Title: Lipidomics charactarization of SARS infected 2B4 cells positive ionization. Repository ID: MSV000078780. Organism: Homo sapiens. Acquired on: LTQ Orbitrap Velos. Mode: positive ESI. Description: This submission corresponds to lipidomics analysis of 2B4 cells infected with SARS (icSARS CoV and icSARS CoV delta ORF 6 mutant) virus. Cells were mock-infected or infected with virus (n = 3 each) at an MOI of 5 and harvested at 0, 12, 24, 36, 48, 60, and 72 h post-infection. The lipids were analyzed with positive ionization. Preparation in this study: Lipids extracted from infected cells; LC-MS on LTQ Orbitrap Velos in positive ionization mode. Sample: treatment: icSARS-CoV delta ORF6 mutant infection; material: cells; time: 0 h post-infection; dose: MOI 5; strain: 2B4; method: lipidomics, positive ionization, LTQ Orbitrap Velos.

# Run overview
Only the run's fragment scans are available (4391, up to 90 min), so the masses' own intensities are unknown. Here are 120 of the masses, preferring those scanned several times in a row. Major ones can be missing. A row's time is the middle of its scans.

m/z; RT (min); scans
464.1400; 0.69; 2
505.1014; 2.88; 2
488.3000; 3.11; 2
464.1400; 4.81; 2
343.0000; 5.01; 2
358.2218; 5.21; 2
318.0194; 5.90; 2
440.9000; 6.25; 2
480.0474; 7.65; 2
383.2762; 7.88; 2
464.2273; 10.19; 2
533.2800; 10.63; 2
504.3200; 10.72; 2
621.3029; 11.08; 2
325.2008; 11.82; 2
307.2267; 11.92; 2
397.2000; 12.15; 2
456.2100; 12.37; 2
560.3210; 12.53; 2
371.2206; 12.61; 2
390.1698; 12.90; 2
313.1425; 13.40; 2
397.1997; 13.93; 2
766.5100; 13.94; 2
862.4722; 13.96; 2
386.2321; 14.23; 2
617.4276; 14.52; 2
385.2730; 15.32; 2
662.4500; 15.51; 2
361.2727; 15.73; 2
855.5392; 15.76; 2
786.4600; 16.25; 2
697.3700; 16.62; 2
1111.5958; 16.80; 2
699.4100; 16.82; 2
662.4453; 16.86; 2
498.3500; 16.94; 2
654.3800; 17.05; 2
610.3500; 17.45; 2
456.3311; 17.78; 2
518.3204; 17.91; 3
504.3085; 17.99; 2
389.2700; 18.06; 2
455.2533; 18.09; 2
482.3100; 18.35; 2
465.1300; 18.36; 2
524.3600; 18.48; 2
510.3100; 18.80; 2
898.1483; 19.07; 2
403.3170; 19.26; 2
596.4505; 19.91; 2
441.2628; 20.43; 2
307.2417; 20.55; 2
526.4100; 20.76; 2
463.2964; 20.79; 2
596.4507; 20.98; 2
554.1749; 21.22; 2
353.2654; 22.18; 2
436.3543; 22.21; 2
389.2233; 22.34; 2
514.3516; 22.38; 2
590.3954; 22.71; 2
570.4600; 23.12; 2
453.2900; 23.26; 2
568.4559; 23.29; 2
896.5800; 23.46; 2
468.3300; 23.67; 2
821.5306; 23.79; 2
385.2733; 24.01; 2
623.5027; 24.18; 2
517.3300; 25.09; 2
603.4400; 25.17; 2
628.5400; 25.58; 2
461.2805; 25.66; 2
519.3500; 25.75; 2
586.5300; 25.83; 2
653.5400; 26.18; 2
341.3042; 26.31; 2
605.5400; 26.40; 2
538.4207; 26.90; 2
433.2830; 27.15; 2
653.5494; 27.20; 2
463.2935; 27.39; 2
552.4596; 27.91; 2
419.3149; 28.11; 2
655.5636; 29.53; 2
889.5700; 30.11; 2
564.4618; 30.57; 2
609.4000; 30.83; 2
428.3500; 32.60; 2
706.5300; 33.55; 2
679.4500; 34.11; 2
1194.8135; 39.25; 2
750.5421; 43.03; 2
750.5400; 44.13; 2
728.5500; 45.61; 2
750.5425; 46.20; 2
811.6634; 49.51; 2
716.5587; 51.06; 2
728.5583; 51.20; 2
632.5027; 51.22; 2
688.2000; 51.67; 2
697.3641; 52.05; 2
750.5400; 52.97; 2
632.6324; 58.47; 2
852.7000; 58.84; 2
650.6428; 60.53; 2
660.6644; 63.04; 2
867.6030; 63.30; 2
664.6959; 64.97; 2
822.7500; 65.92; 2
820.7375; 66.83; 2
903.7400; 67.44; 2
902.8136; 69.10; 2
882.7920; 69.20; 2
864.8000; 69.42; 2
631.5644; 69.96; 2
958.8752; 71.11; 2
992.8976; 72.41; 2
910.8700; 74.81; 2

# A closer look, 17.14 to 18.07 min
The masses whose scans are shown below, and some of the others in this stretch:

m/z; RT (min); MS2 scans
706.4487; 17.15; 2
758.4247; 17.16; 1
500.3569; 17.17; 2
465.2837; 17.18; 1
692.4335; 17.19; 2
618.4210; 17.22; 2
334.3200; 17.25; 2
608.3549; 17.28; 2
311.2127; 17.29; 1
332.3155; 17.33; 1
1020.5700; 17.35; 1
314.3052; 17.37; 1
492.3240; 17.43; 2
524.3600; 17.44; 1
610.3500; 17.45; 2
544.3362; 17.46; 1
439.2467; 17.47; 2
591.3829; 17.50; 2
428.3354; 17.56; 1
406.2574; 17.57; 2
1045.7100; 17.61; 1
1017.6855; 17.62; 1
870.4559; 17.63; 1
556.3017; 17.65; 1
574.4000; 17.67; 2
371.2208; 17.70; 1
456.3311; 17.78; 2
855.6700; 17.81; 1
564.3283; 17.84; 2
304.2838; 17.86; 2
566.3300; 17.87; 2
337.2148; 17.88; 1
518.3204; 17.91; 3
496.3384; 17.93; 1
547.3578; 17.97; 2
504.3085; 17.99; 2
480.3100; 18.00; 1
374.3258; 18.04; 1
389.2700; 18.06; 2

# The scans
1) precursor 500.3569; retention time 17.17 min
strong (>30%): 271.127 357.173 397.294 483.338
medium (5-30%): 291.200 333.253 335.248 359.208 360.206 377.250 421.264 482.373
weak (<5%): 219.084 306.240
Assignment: Best ion formula, uncertain: C27H50NO7+. This scan alone may not settle the call. Much of the strong signal is not assigned to this ion.

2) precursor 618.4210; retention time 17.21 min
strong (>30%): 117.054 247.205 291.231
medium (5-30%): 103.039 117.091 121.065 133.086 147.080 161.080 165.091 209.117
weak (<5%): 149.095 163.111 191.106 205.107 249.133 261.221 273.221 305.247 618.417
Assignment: [M+NH4]+ of C32H56O10; a weak lead is CCCCCCCCCc1ccc(OCCOCCOCCOCCOCCOCCOCCOCC(=O)OC)cc1 or something close to it. (p = 0.52).
Ranked candidates for C32H56O10 [M+NH4]+:
  CCCCCCCCCc1ccc(OCCOCCOCCOCCOCCOCCOCCOCC(=O)OC)cc1, p=0.35
  CCCCCCCCCc1ccc(OCCOCCOCCOCCOCCOCCOCCOCCC(=O)O)cc1, p=0.23
  not listed, p=0.42

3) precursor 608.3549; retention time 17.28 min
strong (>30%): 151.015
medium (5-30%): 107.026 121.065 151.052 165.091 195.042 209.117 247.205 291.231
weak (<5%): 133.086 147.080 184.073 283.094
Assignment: By mass alone: 121.065 C8H9O+. Formula candidates: C29H55NO10P+, score 0.65. Top candidate: [M+H]+ of C29H54NO10P.

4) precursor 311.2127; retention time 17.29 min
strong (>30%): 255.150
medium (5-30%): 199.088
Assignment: Precursor loses C4H8 to 255.150. C18H32O2P+; most likely C18H31O2P as [M+H]+. No structure assigned. (p = 0.79).
Ranked candidates for C18H31O2P [M+H]+:
  CC(C)(C)c1cc(C(C)(C)C)c(OPO)c(C(C)(C)C)c1 (in silico), p=0.15
  not listed, p=0.85

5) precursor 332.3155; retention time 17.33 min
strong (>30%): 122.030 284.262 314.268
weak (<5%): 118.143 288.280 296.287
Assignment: Composition C19H42NO3+; not identified further. This scan alone may not settle the call. Much of the strong signal is not assigned to this ion.

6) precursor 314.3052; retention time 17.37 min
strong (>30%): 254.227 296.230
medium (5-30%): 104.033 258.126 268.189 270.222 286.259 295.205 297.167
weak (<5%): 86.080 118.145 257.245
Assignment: Best ion formula, uncertain: C19H40NO2+. Much of the strong signal is not assigned to this ion.

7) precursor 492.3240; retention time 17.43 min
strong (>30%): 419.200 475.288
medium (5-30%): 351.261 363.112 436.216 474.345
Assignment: Best ion formula, uncertain: C28H47NO4P+. This scan alone may not settle the call. Much of the strong signal is not assigned to this ion.

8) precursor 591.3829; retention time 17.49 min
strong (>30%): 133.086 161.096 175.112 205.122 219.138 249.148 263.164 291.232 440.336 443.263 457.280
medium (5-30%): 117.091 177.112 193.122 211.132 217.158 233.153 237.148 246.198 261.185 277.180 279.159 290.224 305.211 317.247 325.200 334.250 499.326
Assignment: By mass alone: 133.086 C6H13O3+, 117.091 C6H13O2+. Possible markers: 133.086 (polyethylene glycol unit). Formula candidates: C29H55N2O10+, score 0.18.

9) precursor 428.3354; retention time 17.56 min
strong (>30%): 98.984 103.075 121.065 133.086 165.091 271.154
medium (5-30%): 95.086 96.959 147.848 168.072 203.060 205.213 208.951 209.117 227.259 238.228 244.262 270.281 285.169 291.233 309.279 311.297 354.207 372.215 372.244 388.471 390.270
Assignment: C24H46NO5+; most likely C24H42O5 as [M+NH4]+. No structure assigned. (p = 0.81)

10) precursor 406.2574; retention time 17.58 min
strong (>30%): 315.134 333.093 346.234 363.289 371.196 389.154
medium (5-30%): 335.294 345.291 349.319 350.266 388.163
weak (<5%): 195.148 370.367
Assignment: Best ion formula, uncertain: C23H36NO5+. This scan alone may not settle the call. Much of the strong signal is not assigned to this ion.

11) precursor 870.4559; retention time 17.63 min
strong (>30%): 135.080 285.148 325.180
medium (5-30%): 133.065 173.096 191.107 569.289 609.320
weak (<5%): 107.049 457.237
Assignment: C54H64NO9+; most likely C54H60O9 as [M+NH4]+. No structure assigned. (p = 0.82). Likely class: Benzene and substituted derivatives.
Ranked candidates for C54H60O9 [M+NH4]+:
  CC1(C)c2ccc(cc2)OCC(O)COc2ccc(cc2)C(C)(C)c2ccc(cc2)OCC(O)COc2ccc(cc2)C(C)(C)c2ccc(cc2)OCC(O)COc2ccc1cc2, p=0.16
  CC(C)(c1ccc(O)cc1)c1ccc(OCC(O)COc2ccc(C(C)(C)c3ccc(OCC(O)COc4ccc(C(C)(C)c5ccc(OCC6CO6)cc5)cc4)cc3)cc2)cc1 (in silico), p=0.06
  C=C(C)c1ccccc1OCC(O)COc1ccc(C(C)(C)c2ccc(OCC(O)COc3ccc(C(C)(C)c4ccc(OCC(O)COc5ccccc5)cc4)cc3)cc2)cc1 (in silico), p=0.03
  not listed, p=0.75

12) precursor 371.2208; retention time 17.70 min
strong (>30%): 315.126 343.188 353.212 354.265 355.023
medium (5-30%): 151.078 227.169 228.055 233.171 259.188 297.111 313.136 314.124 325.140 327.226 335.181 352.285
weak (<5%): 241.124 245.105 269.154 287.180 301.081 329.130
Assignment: Precursor loses H2O to 353.212. Best ion formula, uncertain: C23H31O4+. Much of the strong signal is not assigned to this ion.

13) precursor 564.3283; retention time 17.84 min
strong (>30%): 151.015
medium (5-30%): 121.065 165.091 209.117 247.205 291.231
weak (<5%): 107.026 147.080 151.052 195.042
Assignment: By mass alone: 121.065 C8H9O+. Formula candidates: C27H51NO9P+, score 0.81. Top candidate: [M+H]+ of C27H50NO9P.

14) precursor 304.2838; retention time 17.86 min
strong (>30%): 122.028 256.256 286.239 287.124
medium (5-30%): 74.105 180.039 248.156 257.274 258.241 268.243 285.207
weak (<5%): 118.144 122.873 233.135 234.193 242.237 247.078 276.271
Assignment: Composition C17H38NO3+; not identified further. This scan alone may not settle the call. Much of the strong signal is not assigned to this ion.

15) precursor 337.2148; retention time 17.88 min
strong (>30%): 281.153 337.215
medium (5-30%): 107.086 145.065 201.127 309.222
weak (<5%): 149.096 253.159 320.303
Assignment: Precursor ion composition C23H29O2+; no structure assigned.

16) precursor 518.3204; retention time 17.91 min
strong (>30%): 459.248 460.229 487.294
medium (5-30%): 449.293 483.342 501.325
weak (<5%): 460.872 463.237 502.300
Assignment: Precursor loses C3H9N to 459.248. Tentatively the lipid LPC 16:0 (C24H50NO7P, [M+Na]+). Much of the strong signal is not assigned to this ion.

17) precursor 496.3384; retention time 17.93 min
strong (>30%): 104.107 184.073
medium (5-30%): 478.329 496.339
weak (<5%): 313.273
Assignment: Comes out with scan 16, and the two masses fit one molecule, C24H50NO7P, as [M+Na]+ there and [M+H]+ here. LPC 16:0, C24H50NO7P, [M+H]+; lysophosphatidylcholine by its class-specific fragments.

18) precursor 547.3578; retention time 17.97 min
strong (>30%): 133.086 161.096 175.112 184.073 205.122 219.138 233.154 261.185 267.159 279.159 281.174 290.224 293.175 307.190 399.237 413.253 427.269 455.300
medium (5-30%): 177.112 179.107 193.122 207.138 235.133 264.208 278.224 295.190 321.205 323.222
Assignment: By mass alone: 133.086 C6H13O3+. Possible markers: 133.086 (polyethylene glycol unit). Formula candidates: C27H51N2O9+, score 0.35.

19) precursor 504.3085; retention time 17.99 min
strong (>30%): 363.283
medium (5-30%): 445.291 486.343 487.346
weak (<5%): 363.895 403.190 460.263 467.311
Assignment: Best ion formula, uncertain: C25H47NO7P+.

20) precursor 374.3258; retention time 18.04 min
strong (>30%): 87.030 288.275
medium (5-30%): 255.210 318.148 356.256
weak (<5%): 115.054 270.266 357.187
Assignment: Best ion formula, uncertain: C21H44NO4+. This scan alone may not settle the call.

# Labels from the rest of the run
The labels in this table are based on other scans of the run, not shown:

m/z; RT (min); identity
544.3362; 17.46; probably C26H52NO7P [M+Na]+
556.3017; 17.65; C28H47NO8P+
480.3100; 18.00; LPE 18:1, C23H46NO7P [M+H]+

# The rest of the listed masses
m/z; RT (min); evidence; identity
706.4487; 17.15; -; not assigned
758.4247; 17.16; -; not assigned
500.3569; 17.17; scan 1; tentatively C27H50NO7+ (the spectrum may be mixed)
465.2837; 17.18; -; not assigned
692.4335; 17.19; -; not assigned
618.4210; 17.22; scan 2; tentatively CCCCCCCCCc1ccc(OCCOCCOCCOCCOCCOCCOCCOCC(=O)OC)cc1 or an isomer, C32H56O10 [M+NH4]+, usually a lab contaminant
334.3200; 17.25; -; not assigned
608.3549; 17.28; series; probably a PEG-type polymer or detergent, in a series with steps of C2H4O
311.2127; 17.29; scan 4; probably C18H31O2P [M+H]+
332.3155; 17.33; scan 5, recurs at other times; probably C19H42NO3+ (the spectrum may be mixed) (perhaps background, or a peak's tail)
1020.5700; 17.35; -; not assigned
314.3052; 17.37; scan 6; tentatively C19H40NO2+ (the spectrum may be mixed)
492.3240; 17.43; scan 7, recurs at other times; tentatively C28H47NO4P+ (the spectrum may be mixed) (perhaps background, or a peak's tail)
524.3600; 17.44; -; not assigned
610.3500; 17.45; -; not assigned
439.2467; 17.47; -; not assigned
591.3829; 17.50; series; probably a PEG-type polymer or detergent, in a series with steps of C2H4O
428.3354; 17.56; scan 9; probably C24H42O5 [M+NH4]+
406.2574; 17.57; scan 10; tentatively C23H36NO5+ (the spectrum may be mixed)
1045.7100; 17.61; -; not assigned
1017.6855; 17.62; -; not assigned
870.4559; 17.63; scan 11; probably C54H60O9 [M+NH4]+
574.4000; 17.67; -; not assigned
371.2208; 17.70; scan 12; tentatively C23H31O4+ (the spectrum may be mixed)
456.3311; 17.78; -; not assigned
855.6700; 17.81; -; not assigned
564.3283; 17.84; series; probably a PEG-type polymer or detergent, in a series with steps of C2H4O
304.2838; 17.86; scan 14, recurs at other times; probably C17H38NO3+ (the spectrum may be mixed) (perhaps background, or a peak's tail)
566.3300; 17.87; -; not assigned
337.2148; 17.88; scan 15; C23H29O2+
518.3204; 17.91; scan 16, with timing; probably [M+Na]+ of the molecule that gives 496.3384 (LPC 16:0)
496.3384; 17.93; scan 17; LPC 16:0, C24H50NO7P [M+H]+
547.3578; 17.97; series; probably a PEG-type polymer or detergent, in a series with steps of C2H4O
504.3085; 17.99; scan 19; tentatively C25H47NO7P+
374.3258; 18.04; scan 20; tentatively C21H44NO4+
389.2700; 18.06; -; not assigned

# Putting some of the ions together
- At 17.93 min, 2 masses probably come from one molecule, LPC 16:0 (C24H50NO7P): 496.3384 [M+H]+ and 518.3204 [M+Na]+.